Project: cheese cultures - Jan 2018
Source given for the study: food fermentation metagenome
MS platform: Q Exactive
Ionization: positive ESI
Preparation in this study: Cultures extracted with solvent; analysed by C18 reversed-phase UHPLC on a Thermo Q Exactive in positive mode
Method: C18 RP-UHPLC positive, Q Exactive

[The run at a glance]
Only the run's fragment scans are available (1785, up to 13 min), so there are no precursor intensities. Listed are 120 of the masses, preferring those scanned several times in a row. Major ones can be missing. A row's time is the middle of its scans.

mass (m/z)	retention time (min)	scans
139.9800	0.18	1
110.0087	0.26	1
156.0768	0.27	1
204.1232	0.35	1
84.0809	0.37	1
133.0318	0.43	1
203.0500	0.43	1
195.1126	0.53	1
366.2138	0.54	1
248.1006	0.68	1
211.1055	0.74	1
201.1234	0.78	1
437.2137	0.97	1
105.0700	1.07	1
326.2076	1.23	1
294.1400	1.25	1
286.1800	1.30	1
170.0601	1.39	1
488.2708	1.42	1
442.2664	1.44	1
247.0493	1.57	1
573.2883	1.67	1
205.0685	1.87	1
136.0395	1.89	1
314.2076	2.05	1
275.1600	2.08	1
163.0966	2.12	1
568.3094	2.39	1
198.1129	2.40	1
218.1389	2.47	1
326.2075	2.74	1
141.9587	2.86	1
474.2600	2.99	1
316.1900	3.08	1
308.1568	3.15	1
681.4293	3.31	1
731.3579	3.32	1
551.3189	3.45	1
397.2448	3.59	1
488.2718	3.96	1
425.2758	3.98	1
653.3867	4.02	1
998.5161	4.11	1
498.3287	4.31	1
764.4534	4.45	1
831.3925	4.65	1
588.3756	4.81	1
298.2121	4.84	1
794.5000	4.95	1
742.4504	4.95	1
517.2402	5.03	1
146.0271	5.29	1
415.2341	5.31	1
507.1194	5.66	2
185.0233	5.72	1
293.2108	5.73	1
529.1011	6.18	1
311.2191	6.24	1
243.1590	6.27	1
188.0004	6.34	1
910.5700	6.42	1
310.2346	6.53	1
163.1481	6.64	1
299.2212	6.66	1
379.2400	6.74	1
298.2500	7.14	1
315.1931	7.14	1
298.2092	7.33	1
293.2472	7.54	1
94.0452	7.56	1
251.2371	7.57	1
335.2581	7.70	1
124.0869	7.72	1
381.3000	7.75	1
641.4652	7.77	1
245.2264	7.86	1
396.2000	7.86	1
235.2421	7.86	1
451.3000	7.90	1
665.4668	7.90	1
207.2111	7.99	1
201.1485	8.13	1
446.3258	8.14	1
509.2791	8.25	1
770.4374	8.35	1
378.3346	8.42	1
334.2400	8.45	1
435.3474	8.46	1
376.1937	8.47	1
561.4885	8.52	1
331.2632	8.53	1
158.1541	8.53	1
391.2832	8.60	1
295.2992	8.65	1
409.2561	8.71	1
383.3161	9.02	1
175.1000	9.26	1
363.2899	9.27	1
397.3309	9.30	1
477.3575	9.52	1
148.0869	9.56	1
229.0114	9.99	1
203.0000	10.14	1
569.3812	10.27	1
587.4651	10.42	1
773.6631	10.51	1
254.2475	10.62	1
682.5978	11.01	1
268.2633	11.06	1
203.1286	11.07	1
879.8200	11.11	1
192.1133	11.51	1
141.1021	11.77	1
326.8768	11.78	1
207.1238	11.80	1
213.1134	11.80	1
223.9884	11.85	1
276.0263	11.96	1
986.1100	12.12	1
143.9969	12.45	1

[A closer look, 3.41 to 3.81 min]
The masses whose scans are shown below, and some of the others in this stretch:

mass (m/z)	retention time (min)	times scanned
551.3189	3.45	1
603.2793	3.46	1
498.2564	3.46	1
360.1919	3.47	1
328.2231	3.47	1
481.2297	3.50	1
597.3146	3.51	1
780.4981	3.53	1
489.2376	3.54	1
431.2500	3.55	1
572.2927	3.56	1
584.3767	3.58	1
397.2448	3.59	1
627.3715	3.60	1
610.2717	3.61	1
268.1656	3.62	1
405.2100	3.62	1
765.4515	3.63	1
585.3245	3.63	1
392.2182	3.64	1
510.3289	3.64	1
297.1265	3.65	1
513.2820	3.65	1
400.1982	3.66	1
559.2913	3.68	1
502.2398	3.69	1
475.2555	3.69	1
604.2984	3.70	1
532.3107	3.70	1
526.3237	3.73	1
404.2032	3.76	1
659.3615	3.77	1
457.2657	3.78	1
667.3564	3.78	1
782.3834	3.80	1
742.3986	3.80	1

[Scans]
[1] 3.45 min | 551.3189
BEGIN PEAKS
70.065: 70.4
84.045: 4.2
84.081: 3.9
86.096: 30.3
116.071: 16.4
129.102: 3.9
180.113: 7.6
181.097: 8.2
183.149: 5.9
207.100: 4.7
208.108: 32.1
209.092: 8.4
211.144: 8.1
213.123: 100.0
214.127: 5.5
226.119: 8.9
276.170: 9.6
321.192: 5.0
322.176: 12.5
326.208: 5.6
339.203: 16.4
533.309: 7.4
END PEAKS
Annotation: C26H43N6O7+; most likely C26H42N6O7 as [M+H]+. No structure assigned. Estimated probability 0.99. Class: Polypeptides.
Fragment ions: 70.065 C4H8N+ | 84.045 C4H6NO+ | 86.096 C5H12N+ | 116.071 C5H10NO2+ | 180.113 C9H14N3O+ | 181.097 C9H13N2O2+ | 183.149 C10H19N2O+ | 208.108 C10H14N3O2+ | 209.092 C10H13N2O3+ | 211.144 C11H19N2O2+ | 213.123 C10H17N2O3+ | 226.119 C10H16N3O3+ | 276.170 C15H22N3O2+ | 322.176 C16H24N3O4+ | 326.208 C16H28N3O4+ | 339.203 C16H27N4O4+ | 533.309 C26H41N6O6+ (loss of H2O)
Candidates for C26H42N6O7 [M+H]+, with the chance of each: CC(C)CC(NC(=O)C1CCCN1C(=O)C(N)CCC(N)=O)C(=O)N1CCCC1C(=O)N1CCCC1C(=O)O (in silico), p=0.08 | CCC(C)C(NC(=O)C(CCC(N)=O)NC(=O)C1CCCN1)C(=O)N1CCCC1C(=O)N1CCCC1C(=O)O (in silico), p=0.03 | CCC(C)C(NC(=O)C1CCCN1C(=O)C(N)CCC(N)=O)C(=O)N1CCCC1C(=O)N1CCCC1C(=O)O (in silico), p=0.03 | something else, p=0.86

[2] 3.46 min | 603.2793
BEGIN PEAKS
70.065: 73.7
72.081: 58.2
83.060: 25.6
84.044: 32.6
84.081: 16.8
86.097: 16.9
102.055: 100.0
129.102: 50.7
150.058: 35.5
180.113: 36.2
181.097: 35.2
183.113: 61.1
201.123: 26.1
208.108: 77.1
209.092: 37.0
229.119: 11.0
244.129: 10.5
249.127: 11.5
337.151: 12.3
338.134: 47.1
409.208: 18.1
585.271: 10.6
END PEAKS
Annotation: Ranked ion formulas (unconfirmed): C25H43N6O9S+ 0.09. Low-mass fragments fit 129.102 C6H13N2O+, 102.055 C4H8NO2+, 86.097 C5H12N+, 84.081 C5H10N+, 84.044 C4H6NO+, 83.060 C4H7N2+, 72.081 C4H10N+, 70.065 C4H8N+. Often a marker: 86.097 (leucine or isoleucine immonium), 84.081 (lysine or pipecolate immonium), 84.044 (glutamate or glutamine fragment); isomers are possible.

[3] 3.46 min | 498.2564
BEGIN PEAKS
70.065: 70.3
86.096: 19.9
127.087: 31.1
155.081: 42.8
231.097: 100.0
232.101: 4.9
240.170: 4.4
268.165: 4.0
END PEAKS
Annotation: The ion is C22H36N5O8+. Estimated probability 0.97. Class: Polypeptides.
Fragment ions: 70.065 C4H8N+ | 86.096 C5H12N+ | 127.087 C6H11N2O+ | 155.081 C7H11N2O2+ | 231.097 C9H15N2O5+ | 240.170 C12H22N3O2+ | 268.165 C13H22N3O3+

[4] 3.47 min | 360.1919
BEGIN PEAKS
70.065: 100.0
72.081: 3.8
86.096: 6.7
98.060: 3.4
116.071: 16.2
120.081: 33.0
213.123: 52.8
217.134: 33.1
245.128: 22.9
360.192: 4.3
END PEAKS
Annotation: [M+H]+ of C19H25N3O4; probably Phe-Pro-Pro, NC(Cc1ccccc1)C(=O)N1CCCC1C(=O)N1CCCC1C(=O)O or a near isomer. Estimated probability 0.74.
Fragment ions: 70.065 C4H8N+ | 86.096 C5H12N+ | 116.071 C5H10NO2+ | 120.081 C8H10N+ | 213.123 C10H17N2O3+ | 217.134 C13H17N2O+ | 245.128 C14H17N2O2+ | 360.192 C19H26N3O4+ precursor

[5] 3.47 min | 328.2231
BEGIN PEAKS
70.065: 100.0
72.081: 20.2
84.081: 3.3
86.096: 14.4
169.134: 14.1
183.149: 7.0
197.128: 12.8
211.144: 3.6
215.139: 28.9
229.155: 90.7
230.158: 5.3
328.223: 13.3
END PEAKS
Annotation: Tentatively Diprotin B, CC(C)CC(NC(=O)C1CCCN1C(=O)C(N)C(C)C)C(=O)O or a related isomer (C16H29N3O4, [M+H]+). Estimated probability 0.52. Class: Carboxylic acids and derivatives.
Fragment ions: 70.065 C4H8N+ | 72.081 C4H10N+ | 86.096 C5H12N+ | 169.134 C9H17N2O+ | 183.149 C10H19N2O+ | 197.128 C10H17N2O2+ | 215.139 C10H19N2O3+ | 229.155 C11H21N2O3+ (loss of C5H9NO) | 328.223 C16H30N3O4+ precursor
Candidates for C16H29N3O4 [M+H]+, with the chance of each: Diprotin B, CC(C)CC(NC(=O)C1CCCN1C(=O)C(N)C(C)C)C(=O)O, p=0.30 | CCC(C)C(NC(=O)C1CCCN1C(=O)C(N)C(C)C)C(=O)O, p=0.11 | something else, p=0.59

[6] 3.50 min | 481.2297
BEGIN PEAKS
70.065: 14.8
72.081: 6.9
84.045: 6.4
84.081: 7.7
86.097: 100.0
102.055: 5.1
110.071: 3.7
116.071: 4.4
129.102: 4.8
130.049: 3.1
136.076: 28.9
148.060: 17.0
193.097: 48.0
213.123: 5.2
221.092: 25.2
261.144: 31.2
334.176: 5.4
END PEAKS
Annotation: C22H33N4O8+; most likely C22H32N4O8 as [M+H]+. No structure assigned. Estimated probability 1.00.
Fragment ions: 70.065 C4H8N+ | 72.081 C4H10N+ | 84.045 C4H6NO+ | 84.081 C5H10N+ | 86.097 C5H12N+ | 102.055 C4H8NO2+ | 116.071 C5H10NO2+ | 129.102 C6H13N2O+ | 136.076 C8H10NO+ | 148.060 C5H10NO4+ | 193.097 C10H13N2O2+ | 213.123 C10H17N2O3+ | 221.092 C11H13N2O3+ | 261.144 C11H21N2O5+ | 334.176 C17H24N3O4+
Candidates for C22H32N4O8 [M+H]+, with the chance of each: CC(C)CC(NC(=O)C(Cc1ccc(O)cc1)NC(=O)CN)C(=O)NC(CCC(=O)O)C(=O)O (in silico), p=0.19 | CCC(C)C(NC(=O)C(Cc1ccc(O)cc1)NC(=O)CN)C(=O)NC(CCC(=O)O)C(=O)O (in silico), p=0.03 | something else, p=0.78

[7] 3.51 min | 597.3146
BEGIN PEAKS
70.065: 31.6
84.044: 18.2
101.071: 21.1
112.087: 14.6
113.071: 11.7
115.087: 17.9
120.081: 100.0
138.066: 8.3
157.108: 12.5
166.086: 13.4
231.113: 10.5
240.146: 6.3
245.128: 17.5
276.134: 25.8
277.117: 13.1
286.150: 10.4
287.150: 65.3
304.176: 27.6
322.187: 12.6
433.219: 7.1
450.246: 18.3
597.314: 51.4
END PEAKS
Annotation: C29H41N8O6+; most likely C29H40N8O6 as [M+H]+. No structure assigned. Estimated probability 0.91.
Fragment ions: 70.065 C4H8N+ | 84.044 C4H6NO+ | 101.071 C4H9N2O+ | 112.087 C5H10N3+ | 113.071 C5H9N2O+ | 115.087 C5H11N2O+ | 120.081 C8H10N+ | 138.066 C6H8N3O+ | 157.108 C6H13N4O+ | 166.086 C9H12NO2+ | 231.113 C13H15N2O2+ | 240.146 C10H18N5O2+ | 245.128 C14H17N2O2+ | 276.134 C14H18N3O3+ | 277.117 C10H13N8O2+ | 286.150 C11H20N5O4+ | 322.187 C15H24N5O3+ | 433.219 C20H29N6O5+ | 450.246 C20H32N7O5+ | 597.314 C29H41N8O6+ precursor
Candidates for C29H40N8O6 [M+H]+, with the chance of each: N=C(N)NCCCC(NC(=O)C(N)Cc1ccccc1)C(=O)NC(CCC(N)=O)C(=O)NC(Cc1ccccc1)C(=O)O (in silico), p=0.23 | something else, p=0.77

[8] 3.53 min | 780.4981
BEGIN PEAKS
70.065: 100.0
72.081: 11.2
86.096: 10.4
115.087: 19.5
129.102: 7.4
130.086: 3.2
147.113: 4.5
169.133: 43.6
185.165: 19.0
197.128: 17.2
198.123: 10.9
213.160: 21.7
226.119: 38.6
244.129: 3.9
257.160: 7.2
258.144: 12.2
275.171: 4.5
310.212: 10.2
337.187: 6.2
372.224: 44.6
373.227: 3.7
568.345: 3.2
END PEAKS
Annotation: Tentatively CC(C)CC(NC(=O)C(N)C(C)C)C(=O)N1CCCC1C(=O)NC(C(=O)N1CCCC1C(=O)NC(CCC(N)=O)C(=O)NC(CCCCN)C(=O)O)C(C)C or a related isomer (C37H65N9O9, [M+H]+). Estimated probability 0.51.
Fragment ions: 70.065 C4H8N+ | 72.081 C4H10N+ | 86.096 C5H12N+ | 115.087 C5H11N2O+ | 129.102 C6H13N2O+ | 147.113 C6H15N2O2+ | 169.133 C9H17N2O+ | 185.165 C10H21N2O+ | 197.128 C10H17N2O2+ | 198.123 C9H16N3O2+ | 213.160 C11H21N2O2+ | 226.119 C10H16N3O3+ | 257.160 C11H21N4O3+ | 258.144 C11H20N3O4+ | 275.171 C11H23N4O4+ | 310.212 C16H28N3O3+
Candidates for C37H65N9O9 [M+H]+, with the chance of each: CC(C)CC(NC(=O)C(N)C(C)C)C(=O)N1CCCC1C(=O)NC(C(=O)N1CCCC1C(=O)NC(CCC(N)=O)C(=O)NC(CCCCN)C(=O)O)C(C)C, p=0.14 | something else, p=0.86

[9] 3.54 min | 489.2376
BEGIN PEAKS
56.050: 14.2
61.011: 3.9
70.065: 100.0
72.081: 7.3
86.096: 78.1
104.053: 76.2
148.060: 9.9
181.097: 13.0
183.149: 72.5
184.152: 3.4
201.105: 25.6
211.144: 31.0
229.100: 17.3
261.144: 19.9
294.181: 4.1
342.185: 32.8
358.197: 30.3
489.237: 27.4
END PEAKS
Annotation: C21H37N4O7S+; most likely C21H36N4O7S as [M+H]+. No structure assigned. Estimated probability 0.94. Class: Polypeptides.
Fragment ions: 56.050 C3H6N+ | 70.065 C4H8N+ | 72.081 C4H10N+ | 86.096 C5H12N+ | 104.053 C4H10NS+ | 148.060 C5H10NO4+ | 181.097 C9H13N2O2+ | 183.149 C10H19N2O+ | 201.105 C9H17N2OS+ | 211.144 C11H19N2O2+ | 261.144 C11H21N2O5+ | 294.181 C15H24N3O3+ | 342.185 C16H28N3O3S+ | 358.197 C16H28N3O6+ | 489.237 C21H37N4O7S+ precursor
Candidates for C21H36N4O7S [M+H]+, with the chance of each: CCC(C)C(NC(=O)C1CCCN1C(=O)C(N)CCSC)C(=O)NC(CCC(=O)O)C(=O)O (in silico), p=0.15 | something else, p=0.85

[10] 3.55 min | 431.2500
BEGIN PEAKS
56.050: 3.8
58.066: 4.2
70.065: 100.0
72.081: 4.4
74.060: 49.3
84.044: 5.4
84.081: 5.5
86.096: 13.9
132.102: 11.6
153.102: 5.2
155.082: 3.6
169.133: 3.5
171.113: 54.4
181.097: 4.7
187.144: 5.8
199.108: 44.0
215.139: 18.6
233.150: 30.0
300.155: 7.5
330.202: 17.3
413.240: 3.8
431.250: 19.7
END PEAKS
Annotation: C19H35N4O7+; most likely C19H34N4O7 as [M+H]+. No structure assigned. Estimated probability 0.86.
Fragment ions: 58.066 C3H8N+ | 70.065 C4H8N+ | 72.081 C4H10N+ | 74.060 C3H8NO+ | 84.044 C4H6NO+ | 84.081 C5H10N+ | 86.096 C5H12N+ | 132.102 C6H14NO2+ | 153.102 C8H13N2O+ | 171.113 C8H15N2O2+ | 181.097 C9H13N2O2+ | 187.144 C9H19N2O2+ | 199.108 C9H15N2O3+ | 215.139 C10H19N2O3+ | 233.150 C10H21N2O4+ | 300.155 C13H22N3O5+ | 330.202 C15H28N3O5+ | 431.250 C19H35N4O7+ precursor
Candidates for C19H34N4O7 [M+H]+, with the chance of each: CCC(C)C(NC(=O)C(NC(=O)C1CCCN1C(=O)C(N)C(C)O)C(C)O)C(=O)O (in silico), p=0.07 | CC(C)CC(NC(=O)C(NC(=O)C1CCCN1C(=O)C(N)C(C)O)C(C)O)C(=O)O (in silico), p=0.06 | something else, p=0.87

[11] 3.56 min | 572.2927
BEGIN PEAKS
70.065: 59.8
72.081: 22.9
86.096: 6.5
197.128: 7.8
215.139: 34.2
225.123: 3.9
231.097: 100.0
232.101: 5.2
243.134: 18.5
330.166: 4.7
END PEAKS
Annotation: C25H42N5O10+; most likely C25H41N5O10 as [M+H]+. No structure assigned. Estimated probability 1.00.
Fragment ions: 70.065 C4H8N+ | 72.081 C4H10N+ | 86.096 C5H12N+ | 197.128 C10H17N2O2+ | 215.139 C10H19N2O3+ | 231.097 C9H15N2O5+ | 243.134 C11H19N2O4+ | 330.166 C14H24N3O6+
Candidates for C25H41N5O10 [M+H]+, with the chance of each: CCC(C)C(NC(=O)C(N)CCC(=O)O)C(=O)NC(C(=O)N1CCCC1C(=O)NC(CC(=O)O)C(=O)O)C(C)C (in silico), p=0.06 | CC(C)CC(NC(=O)C(N)CCC(=O)O)C(=O)NC(C(=O)N1CCCC1C(=O)NC(CC(=O)O)C(=O)O)C(C)C (in silico), p=0.04 | something else, p=0.90

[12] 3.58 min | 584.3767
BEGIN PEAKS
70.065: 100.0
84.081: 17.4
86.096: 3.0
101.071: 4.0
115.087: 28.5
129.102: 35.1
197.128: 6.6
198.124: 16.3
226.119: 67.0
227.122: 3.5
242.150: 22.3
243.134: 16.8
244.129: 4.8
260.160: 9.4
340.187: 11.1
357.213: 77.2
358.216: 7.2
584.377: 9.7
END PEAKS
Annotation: C27H50N7O7+; most likely C27H49N7O7 as [M+H]+. No structure assigned. Estimated probability 1.00.
Fragment ions: 70.065 C4H8N+ | 84.081 C5H10N+ | 115.087 C5H11N2O+ | 129.102 C6H13N2O+ | 197.128 C10H17N2O2+ | 198.124 C9H16N3O2+ | 226.119 C10H16N3O3+ | 242.150 C11H20N3O3+ | 243.134 C11H19N2O4+ | 244.129 C10H18N3O4+ | 260.160 C11H22N3O4+ | 340.187 C16H26N3O5+ | 357.213 C16H29N4O5+ | 584.377 C27H50N7O7+ precursor
Candidates for C27H49N7O7 [M+H]+, with the chance of each: CC(C)CC(NC(=O)C(CCC(N)=O)NC(=O)C1CCCN1C(=O)C(NC(=O)C(N)CCCCN)C(C)C)C(=O)O (in silico), p=0.09 | CCC(C)C(NC(=O)C(CCC(N)=O)NC(=O)C1CCCN1C(=O)C(NC(=O)C(N)CCCCN)C(C)C)C(=O)O (in silico), p=0.03 | something else, p=0.88

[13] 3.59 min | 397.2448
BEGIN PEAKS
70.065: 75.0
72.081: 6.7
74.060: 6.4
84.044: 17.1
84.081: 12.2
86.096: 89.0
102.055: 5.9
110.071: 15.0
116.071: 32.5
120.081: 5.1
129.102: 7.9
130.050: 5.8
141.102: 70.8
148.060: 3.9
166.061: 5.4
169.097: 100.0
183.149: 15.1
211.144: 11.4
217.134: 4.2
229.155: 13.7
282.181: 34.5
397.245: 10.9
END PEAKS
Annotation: C19H33N4O5+; most likely C19H32N4O5 as [M+H]+. No structure assigned. Estimated probability 0.97.
Fragment ions: 70.065 C4H8N+ | 72.081 C4H10N+ | 74.060 C3H8NO+ | 84.044 C4H6NO+ | 84.081 C5H10N+ | 86.096 C5H12N+ | 102.055 C4H8NO2+ | 110.071 C5H8N3+ | 116.071 C5H10NO2+ | 120.081 C8H10N+ | 129.102 C6H13N2O+ | 130.050 C5H8NO3+ | 141.102 C7H13N2O+ | 166.061 C7H8N3O2+ | 169.097 C8H13N2O2+ | 183.149 C10H19N2O+ | 211.144 C11H19N2O2+ | 217.134 C13H17N2O+ | 229.155 C11H21N2O3+ | 282.181 C14H24N3O3+ | 397.245 C19H33N4O5+ precursor
Candidates for C19H32N4O5 [M+H]+, with the chance of each: CC(C)CC(NC(=O)C1CCCN1C(=O)C(C)N)C(=O)N1CCCC1C(=O)O (in silico), p=0.09 | CCC(C)C(NC(=O)C1CCCN1C(=O)C(C)N)C(=O)N1CCCC1C(=O)O (in silico), p=0.06 | something else, p=0.85

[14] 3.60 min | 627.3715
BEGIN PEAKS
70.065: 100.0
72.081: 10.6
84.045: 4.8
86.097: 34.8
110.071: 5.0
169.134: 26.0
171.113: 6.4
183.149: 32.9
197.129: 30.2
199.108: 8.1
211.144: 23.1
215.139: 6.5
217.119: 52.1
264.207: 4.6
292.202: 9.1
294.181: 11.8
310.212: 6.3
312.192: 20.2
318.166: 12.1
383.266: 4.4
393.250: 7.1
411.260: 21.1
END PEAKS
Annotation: Tentatively CCC(C)C(NC(=O)C1CCCN1C(=O)C(N)C(C)C)C(=O)NC(C(=O)N1CCCC1C(=O)NC(C(=O)O)C(C)O)C(C)O or a related isomer (C29H50N6O9, [M+H]+). Estimated probability 0.52.
Fragment ions: 70.065 C4H8N+ | 72.081 C4H10N+ | 84.045 C4H6NO+ | 86.097 C5H12N+ | 110.071 C5H8N3+ | 169.134 C9H17N2O+ | 171.113 C8H15N2O2+ | 183.149 C10H19N2O+ | 197.129 C10H17N2O2+ | 199.108 C9H15N2O3+ | 211.144 C11H19N2O2+ | 215.139 C10H19N2O3+ | 217.119 C9H17N2O4+ | 264.207 C15H26N3O+ | 292.202 C16H26N3O2+ | 294.181 C15H24N3O3+ | 310.212 C16H28N3O3+ | 312.192 C15H26N3O4+ | 318.166 C13H24N3O6+
Candidates for C29H50N6O9 [M+H]+, with the chance of each: CCC(C)C(NC(=O)C1CCCN1C(=O)C(N)C(C)C)C(=O)NC(C(=O)N1CCCC1C(=O)NC(C(=O)O)C(C)O)C(C)O, p=0.12 | CC(C)CC(NC(=O)C1CCCN1C(=O)C(N)C(C)C)C(=O)NC(C(=O)N1CCCC1C(=O)NC(C(=O)O)C(C)O)C(C)O (in silico), p=0.03 | something else, p=0.85

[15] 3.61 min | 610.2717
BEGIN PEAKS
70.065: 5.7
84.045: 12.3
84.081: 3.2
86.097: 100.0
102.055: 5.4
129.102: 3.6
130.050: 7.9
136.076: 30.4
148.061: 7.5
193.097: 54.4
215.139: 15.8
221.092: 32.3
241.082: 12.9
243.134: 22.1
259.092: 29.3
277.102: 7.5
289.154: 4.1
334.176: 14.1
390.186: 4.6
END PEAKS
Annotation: [2M+NH4]+ of C14H20N2O3S; probably H-Met-Phe-OH, CSCCC(N)C(=O)NC(Cc1ccccc1)C(=O)O or a near isomer. Estimated probability 0.82. Class: Carboxylic acids and derivatives. This ion alone may not settle the call.
Fragment ions: 70.065 C4H8N+ | 84.045 C4H6NO+ | 86.097 C5H12N+ | 102.055 C4H8NO2+ | 130.050 C5H8NO3+ | 136.076 C8H10NO+ | 148.061 C5H10NO4+ | 193.097 C10H13N2O2+ | 215.139 C10H19N2O3+ | 221.092 C11H13N2O3+ | 243.134 C11H19N2O4+ | 259.092 C10H15N2O6+ | 277.102 C22H13+ | 289.154 C16H21N2O3+ | 334.176 C17H24N3O4+

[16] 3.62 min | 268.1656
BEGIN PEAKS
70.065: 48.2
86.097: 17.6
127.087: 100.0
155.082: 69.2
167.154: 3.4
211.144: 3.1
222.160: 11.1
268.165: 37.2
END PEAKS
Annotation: The ion is C13H22N3O3+. Estimated probability 0.99.
Fragment ions: 70.065 C4H8N+ | 86.097 C5H12N+ | 127.087 C6H11N2O+ | 155.082 C7H11N2O2+ | 222.160 C12H20N3O+ (loss of CH2O2) | 268.165 C13H22N3O3+ precursor

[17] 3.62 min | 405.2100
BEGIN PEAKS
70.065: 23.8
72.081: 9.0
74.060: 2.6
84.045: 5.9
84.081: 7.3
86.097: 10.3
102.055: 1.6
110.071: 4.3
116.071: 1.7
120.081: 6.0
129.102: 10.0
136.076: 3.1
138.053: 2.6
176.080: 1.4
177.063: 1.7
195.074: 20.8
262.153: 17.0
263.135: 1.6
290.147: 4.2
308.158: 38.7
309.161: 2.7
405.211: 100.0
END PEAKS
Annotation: C18H30N4NaO5+; most likely C18H30N4O5 as [M+Na]+. No structure assigned. This ion alone may not settle the call. Estimated probability 0.70.
Fragment ions: 70.065 C4H8N+ | 72.081 C4H10N+ | 74.060 C3H8NO+ | 84.045 C4H6NO+ | 84.081 C5H10N+ | 86.097 C5H12N+ | 102.055 C4H8NO2+ | 110.071 C5H8N3+ | 116.071 C5H10NO2+ | 120.081 C8H10N+ | 129.102 C6H13N2O+ | 136.076 C8H10NO+ | 138.053 C5H9NNaO2+ | 177.063 C7H10N2NaO2+ | 195.074 C7H12N2NaO3+ | 262.153 C12H21N3NaO2+ | 263.135 C9H19N4O5+ | 290.147 C13H21N3NaO3+ | 308.158 C13H23N3NaO4+ (loss of C5H7NO) | 405.211 C18H30N4NaO5+ precursor

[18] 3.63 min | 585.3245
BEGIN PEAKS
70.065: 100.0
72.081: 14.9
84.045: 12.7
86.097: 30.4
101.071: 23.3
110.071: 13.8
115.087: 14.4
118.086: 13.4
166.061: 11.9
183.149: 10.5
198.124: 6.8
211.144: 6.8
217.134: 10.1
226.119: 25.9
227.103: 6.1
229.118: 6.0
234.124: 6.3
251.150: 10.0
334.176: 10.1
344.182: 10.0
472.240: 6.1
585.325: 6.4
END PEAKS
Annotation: C26H45N6O9+; most likely C26H44N6O9 as [M+H]+. No structure assigned. Estimated probability 0.96.
Fragment ions: 70.065 C4H8N+ | 72.081 C4H10N+ | 84.045 C4H6NO+ | 86.097 C5H12N+ | 101.071 C4H9N2O+ | 110.071 C5H8N3+ | 115.087 C5H11N2O+ | 118.086 C5H12NO2+ | 166.061 C7H8N3O2+ | 183.149 C10H19N2O+ | 198.124 C9H16N3O2+ | 211.144 C11H19N2O2+ | 217.134 C13H17N2O+ | 226.119 C10H16N3O3+ | 227.103 C10H15N2O4+ | 229.118 C10H17N2O4+ | 234.124 C12H16N3O2+ | 251.150 C12H19N4O2+ | 334.176 C17H24N3O4+ | 344.182 C15H26N3O6+ | 472.240 C20H34N5O8+ | 585.325 C26H45N6O9+ precursor

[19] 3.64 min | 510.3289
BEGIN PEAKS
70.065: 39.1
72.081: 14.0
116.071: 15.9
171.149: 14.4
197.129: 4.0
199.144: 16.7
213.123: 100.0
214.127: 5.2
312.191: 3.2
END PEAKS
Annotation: [M+H]+ of C25H43N5O6; probably CC(C)C(N)C(=O)NC(C(=O)NC(C(=O)N1CCCC1C(=O)N1CCCC1C(=O)O)C(C)C)C(C)C or a near isomer. Estimated probability 0.79.
Fragment ions: 70.065 C4H8N+ | 72.081 C4H10N+ | 116.071 C5H10NO2+ | 171.149 C9H19N2O+ | 197.129 C10H17N2O2+ | 199.144 C10H19N2O2+ | 213.123 C10H17N2O3+

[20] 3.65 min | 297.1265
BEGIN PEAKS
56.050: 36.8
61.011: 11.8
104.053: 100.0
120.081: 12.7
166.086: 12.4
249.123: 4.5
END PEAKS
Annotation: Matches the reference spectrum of H-Met-Phe-OH. Formula C14H20N2O3S, ion [M+H]+, structure CSCCC(N)C(=O)NC(Cc1ccccc1)C(=O)O. Regioisomers cannot be ruled out by MS2.
Fragment ions: 56.050 C3H6N+ | 61.011 C2H5S+ | 104.053 C4H10NS+ | 120.081 C8H10N+ phenylalanine immonium | 166.086 C9H12NO2+ | 249.123 C13H17N2O3+ (loss of CH4S)

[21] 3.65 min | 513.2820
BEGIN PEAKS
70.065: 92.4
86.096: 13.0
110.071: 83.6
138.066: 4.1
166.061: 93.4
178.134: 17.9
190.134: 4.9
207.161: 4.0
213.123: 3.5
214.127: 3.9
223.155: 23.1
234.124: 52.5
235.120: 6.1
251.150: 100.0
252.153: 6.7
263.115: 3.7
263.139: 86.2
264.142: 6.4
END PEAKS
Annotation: The ion is C26H37N6O5+. Estimated probability 1.00.
Fragment ions: 70.065 C4H8N+ | 86.096 C5H12N+ | 110.071 C5H8N3+ | 138.066 C6H8N3O+ | 166.061 C7H8N3O2+ | 178.134 C10H16N3+ | 190.134 C11H16N3+ | 207.161 C11H19N4+ | 223.155 C11H19N4O+ | 234.124 C12H16N3O2+ | 251.150 C12H19N4O2+ | 263.139 C14H19N2O3+

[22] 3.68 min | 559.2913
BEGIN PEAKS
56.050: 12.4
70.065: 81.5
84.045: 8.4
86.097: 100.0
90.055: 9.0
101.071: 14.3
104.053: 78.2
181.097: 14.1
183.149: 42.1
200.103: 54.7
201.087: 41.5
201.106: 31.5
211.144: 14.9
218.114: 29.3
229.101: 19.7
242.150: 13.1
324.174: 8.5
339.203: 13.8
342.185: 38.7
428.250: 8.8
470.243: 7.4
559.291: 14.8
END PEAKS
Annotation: C24H43N6O7S+; most likely C24H42N6O7S as [M+H]+. No structure assigned. Estimated probability 0.98.
Fragment ions: 56.050 C3H6N+ | 70.065 C4H8N+ | 84.045 C4H6NO+ | 86.097 C5H12N+ | 90.055 C3H8NO2+ | 101.071 C4H9N2O+ | 104.053 C4H10NS+ | 181.097 C9H13N2O2+ | 183.149 C10H19N2O+ | 200.103 C8H14N3O3+ | 201.087 C8H13N2O4+ | 201.106 C9H17N2OS+ | 211.144 C11H19N2O2+ | 218.114 C8H16N3O4+ | 242.150 C11H20N3O3+ | 324.174 C16H26N3O2S+ | 339.203 C16H27N4O4+ | 342.185 C16H28N3O3S+ | 428.250 C19H34N5O6+ | 470.243 C21H36N5O5S+ (loss of C3H7NO2) | 559.291 C24H43N6O7S+ precursor
Candidates for C24H42N6O7S [M+H]+, with the chance of each: CCC(C)C(NC(=O)C1CCCN1C(=O)C(N)CCSC)C(=O)NC(CCC(N)=O)C(=O)NC(C)C(=O)O, p=0.29 | CSCCC(N)C(=O)N1CCCC1C(=O)NC(CC(C)C)C(=O)NC(CCC(N)=O)C(=O)NC(C)C(=O)O (in silico), p=0.05 | something else, p=0.66

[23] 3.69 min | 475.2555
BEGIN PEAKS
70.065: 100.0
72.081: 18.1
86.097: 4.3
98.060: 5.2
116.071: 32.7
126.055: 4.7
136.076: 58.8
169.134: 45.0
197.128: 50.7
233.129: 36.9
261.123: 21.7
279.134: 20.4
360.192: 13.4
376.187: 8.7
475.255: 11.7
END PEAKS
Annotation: C24H35N4O6+; most likely C24H34N4O6 as [M+H]+. No structure assigned. Estimated probability 1.00.
Fragment ions: 70.065 C4H8N+ | 72.081 C4H10N+ | 86.097 C5H12N+ | 98.060 C5H8NO+ | 116.071 C5H10NO2+ | 126.055 C6H8NO2+ | 136.076 C8H10NO+ | 169.134 C9H17N2O+ | 197.128 C10H17N2O2+ | 233.129 C13H17N2O2+ | 261.123 C14H17N2O3+ | 279.134 C14H19N2O4+ | 360.192 C19H26N3O4+ | 376.187 C19H26N3O5+ (loss of C5H9NO) | 475.255 C24H35N4O6+ precursor
Candidates for C24H34N4O6 [M+H]+, with the chance of each: CC(C)C(N)C(=O)N1CCCC1C(=O)NC(Cc1ccc(O)cc1)C(=O)N1CCCC1C(=O)O (in silico), p=0.22 | something else, p=0.78

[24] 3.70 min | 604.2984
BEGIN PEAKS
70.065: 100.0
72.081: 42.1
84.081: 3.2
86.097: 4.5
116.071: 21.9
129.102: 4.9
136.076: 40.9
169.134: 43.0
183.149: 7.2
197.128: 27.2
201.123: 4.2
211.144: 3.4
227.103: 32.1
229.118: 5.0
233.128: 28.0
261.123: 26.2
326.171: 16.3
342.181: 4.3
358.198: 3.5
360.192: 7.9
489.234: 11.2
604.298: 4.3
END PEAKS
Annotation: [M+H]+ of C29H41N5O9; probably beta-casochemotide-1, CC(C)C(NC(=O)C1CCCN1C(=O)C(N)Cc1ccc(O)cc1)C(=O)NC(CCC(=O)O)C(=O)N1CCCC1C(=O)O or a near isomer. Estimated probability 0.77.
Fragment ions: 70.065 C4H8N+ | 72.081 C4H10N+ | 86.097 C5H12N+ | 116.071 C5H10NO2+ | 129.102 C6H13N2O+ | 136.076 C8H10NO+ | 169.134 C9H17N2O+ | 183.149 C10H19N2O+ | 197.128 C10H17N2O2+ | 201.123 C9H17N2O3+ | 227.103 C10H15N2O4+ | 229.118 C10H17N2O4+ | 233.128 C13H17N2O2+ | 261.123 C14H17N2O3+ | 326.171 C15H24N3O5+ | 342.181 C19H24N3O3+ | 360.192 C19H26N3O4+ | 489.234 C24H33N4O7+ | 604.298 C29H42N5O9+ precursor

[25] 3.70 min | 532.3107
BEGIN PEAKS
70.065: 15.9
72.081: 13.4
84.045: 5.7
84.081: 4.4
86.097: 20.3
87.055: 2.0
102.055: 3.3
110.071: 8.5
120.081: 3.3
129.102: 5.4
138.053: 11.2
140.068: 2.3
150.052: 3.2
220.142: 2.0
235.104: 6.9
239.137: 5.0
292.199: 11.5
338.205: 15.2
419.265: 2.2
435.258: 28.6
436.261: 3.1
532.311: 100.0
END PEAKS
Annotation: Elutes with scan 19, and the two masses fit one molecule, C25H43N5O6, as [M+H]+ there and [M+Na]+ here. So this ion is probably C25H43N5NaO6+.
Fragment ions: 70.065 C4H8N+ | 72.081 C4H10N+ | 84.045 C4H6NO+ | 84.081 C5H10N+ | 86.097 C5H12N+ | 87.055 C3H7N2O+ | 102.055 C4H8NO2+ | 110.071 C5H8N3+ | 120.081 C8H10N+ | 129.102 C6H13N2O+ | 138.053 C5H9NNaO2+ | 140.068 C5H11NNaO2+ | 150.052 C6H9NNaO2+ | 220.142 C10H19N3NaO+ | 235.104 C7H15N4O5+ | 239.137 C10H20N2NaO3+ | 419.265 C22H35N4O4+ | 435.258 C20H36N4NaO5+ (loss of C5H7NO) | 532.311 C25H43N5NaO6+ precursor

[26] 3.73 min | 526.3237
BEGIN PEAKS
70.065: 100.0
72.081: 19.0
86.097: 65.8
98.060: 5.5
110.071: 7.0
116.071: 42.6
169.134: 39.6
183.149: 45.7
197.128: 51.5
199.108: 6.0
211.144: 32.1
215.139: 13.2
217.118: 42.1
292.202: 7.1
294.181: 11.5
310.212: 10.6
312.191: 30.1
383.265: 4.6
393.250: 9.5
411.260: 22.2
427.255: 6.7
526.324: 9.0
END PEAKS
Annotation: C25H44N5O7+; most likely C25H43N5O7 as [M+H]+. No structure assigned. Estimated probability 1.00.
Fragment ions: 70.065 C4H8N+ | 72.081 C4H10N+ | 86.097 C5H12N+ | 98.060 C5H8NO+ | 110.071 C5H8N3+ | 116.071 C5H10NO2+ | 169.134 C9H17N2O+ | 183.149 C10H19N2O+ | 197.128 C10H17N2O2+ | 199.108 C9H15N2O3+ | 211.144 C11H19N2O2+ | 215.139 C10H19N2O3+ | 217.118 C9H17N2O4+ | 292.202 C16H26N3O2+ | 294.181 C15H24N3O3+ | 310.212 C16H28N3O3+ | 312.191 C15H26N3O4+ | 383.265 C19H35N4O4+ | 393.250 C20H33N4O4+ | 411.260 C20H35N4O5+ | 427.255 C20H35N4O6+ (loss of C5H9NO) | 526.324 C25H44N5O7+ precursor

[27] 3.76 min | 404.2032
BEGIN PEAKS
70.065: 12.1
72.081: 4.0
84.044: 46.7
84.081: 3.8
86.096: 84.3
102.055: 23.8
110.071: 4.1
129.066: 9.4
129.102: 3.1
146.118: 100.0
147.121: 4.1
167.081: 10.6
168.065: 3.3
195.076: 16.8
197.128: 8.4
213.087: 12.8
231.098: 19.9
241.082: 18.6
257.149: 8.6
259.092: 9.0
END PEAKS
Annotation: C17H30N3O8+; most likely C17H29N3O8 as [M+H]+. No structure assigned. Estimated probability 1.00. Class: Polypeptides.
Fragment ions: 70.065 C4H8N+ | 72.081 C4H10N+ | 84.044 C4H6NO+ | 86.096 C5H12N+ | 102.055 C4H8NO2+ | 110.071 C5H8N3+ | 129.066 C5H9N2O2+ | 146.118 C7H16NO2+ | 167.081 C8H11N2O2+ | 195.076 C9H11N2O3+ | 197.128 C10H17N2O2+ | 213.087 C9H13N2O4+ | 231.098 C9H15N2O5+ | 241.082 C10H13N2O5+ | 257.149 C12H21N2O4+ | 259.092 C10H15N2O6+
Candidates for C17H29N3O8 [M+H]+, with the chance of each: COC(=O)C(CC(C)C)NC(=O)C(CCC(=O)O)NC(=O)C(N)CCC(=O)O (in silico), p=0.16 | CCC(C)C(NC(=O)C(CCC(=O)O)NC(=O)C(N)CCC(=O)O)C(=O)OC (in silico), p=0.04 | something else, p=0.80

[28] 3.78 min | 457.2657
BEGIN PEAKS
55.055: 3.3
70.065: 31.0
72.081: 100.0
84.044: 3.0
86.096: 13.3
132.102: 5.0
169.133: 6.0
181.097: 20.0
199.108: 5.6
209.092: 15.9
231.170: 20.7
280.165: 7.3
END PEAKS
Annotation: C21H37N4O7+; most likely C21H36N4O7 as [M+H]+. No structure assigned. Estimated probability 1.00.
Fragment ions: 70.065 C4H8N+ | 72.081 C4H10N+ | 86.096 C5H12N+ | 132.102 C6H14NO2+ | 169.133 C9H17N2O+ | 181.097 C9H13N2O2+ | 199.108 C9H15N2O3+ | 209.092 C10H13N2O3+ | 231.170 C11H23N2O3+ | 280.165 C14H22N3O3+
Candidates for C21H36N4O7 [M+H]+, with the chance of each: CC(C)CC(NC(=O)C(NC(=O)C1CCCN1C(=O)C(N)CCC(=O)O)C(C)C)C(=O)O (in silico), p=0.13 | CCC(C)C(NC(=O)C(NC(=O)C1CCCN1C(=O)C(N)CCC(=O)O)C(C)C)C(=O)O (in silico), p=0.06 | something else, p=0.81

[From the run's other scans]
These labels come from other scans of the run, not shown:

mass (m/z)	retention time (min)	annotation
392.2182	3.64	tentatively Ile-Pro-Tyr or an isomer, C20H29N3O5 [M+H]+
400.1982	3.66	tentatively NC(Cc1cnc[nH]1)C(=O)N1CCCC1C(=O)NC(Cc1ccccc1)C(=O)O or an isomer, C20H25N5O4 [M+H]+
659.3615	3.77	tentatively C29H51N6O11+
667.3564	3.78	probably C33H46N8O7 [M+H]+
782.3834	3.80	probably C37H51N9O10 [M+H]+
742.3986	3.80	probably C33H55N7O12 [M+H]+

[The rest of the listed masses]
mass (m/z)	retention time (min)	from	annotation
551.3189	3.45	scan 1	probably C26H42N6O7 [M+H]+
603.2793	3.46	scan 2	no label
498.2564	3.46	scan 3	C22H36N5O8+
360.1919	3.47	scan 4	likely Phe-Pro-Pro or an isomer, C19H25N3O4 [M+H]+
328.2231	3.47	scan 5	tentatively Diprotin B or an isomer, C16H29N3O4 [M+H]+
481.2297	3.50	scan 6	probably C22H32N4O8 [M+H]+
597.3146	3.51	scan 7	probably C29H40N8O6 [M+H]+
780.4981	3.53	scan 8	tentatively CC(C)CC(NC(=O)C(N)C(C)C)C(=O)N1CCCC1C(=O)NC(C(=O)N1CCCC1C(=O)NC(CCC(N)=O)C(=O)NC(CCCCN)C(=O)O)C(C)C or an isomer, C37H65N9O9 [M+H]+
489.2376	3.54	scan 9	probably C21H36N4O7S [M+H]+
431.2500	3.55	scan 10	probably C19H34N4O7 [M+H]+
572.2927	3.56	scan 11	probably C25H41N5O10 [M+H]+
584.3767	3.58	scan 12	probably C27H49N7O7 [M+H]+
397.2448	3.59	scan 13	probably C19H32N4O5 [M+H]+
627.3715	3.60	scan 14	tentatively CCC(C)C(NC(=O)C1CCCN1C(=O)C(N)C(C)C)C(=O)NC(C(=O)N1CCCC1C(=O)NC(C(=O)O)C(C)O)C(C)O or an isomer, C29H50N6O9 [M+H]+
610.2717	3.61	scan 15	likely H-Met-Phe-OH or an isomer, C14H20N2O3S [2M+NH4]+
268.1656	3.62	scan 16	C13H22N3O3+
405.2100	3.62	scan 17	probably C18H30N4O5 [M+Na]+
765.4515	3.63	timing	probably [2M+H]+ of the molecule that gives 405.2100 (C18H30N4O5)
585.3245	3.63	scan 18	probably C26H44N6O9 [M+H]+
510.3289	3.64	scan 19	likely CC(C)C(N)C(=O)NC(C(=O)NC(C(=O)N1CCCC1C(=O)N1CCCC1C(=O)O)C(C)C)C(C)C or an isomer, C25H43N5O6 [M+H]+
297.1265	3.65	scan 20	putatively H-Met-Phe-OH, C14H20N2O3S [M+H]+
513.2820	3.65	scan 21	C26H37N6O5+
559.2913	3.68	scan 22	probably C24H42N6O7S [M+H]+
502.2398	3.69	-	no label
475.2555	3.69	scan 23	probably C24H34N4O6 [M+H]+
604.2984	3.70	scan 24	likely beta-casochemotide-1 or an isomer, C29H41N5O9 [M+H]+
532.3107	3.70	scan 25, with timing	probably [M+Na]+ of the molecule that gives 510.3289 (C25H43N5O6)
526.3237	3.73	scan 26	probably C25H43N5O7 [M+H]+
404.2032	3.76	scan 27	probably C17H29N3O8 [M+H]+
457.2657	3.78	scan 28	probably C21H36N4O7 [M+H]+

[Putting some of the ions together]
- At 3.62 min, 2 masses probably come from one molecule, C18H30N4O5: 405.2100 [M+Na]+ and 765.4515 [2M+H]+.
- At 3.64 min, 2 masses probably come from one molecule, likely CC(C)C(N)C(=O)NC(C(=O)NC(C(=O)N1CCCC1C(=O)N1CCCC1C(=O)O)C(C)C)C(C)C or an isomer (C25H43N5O6): 510.3289 [M+H]+ and 532.3107 [M+Na]+.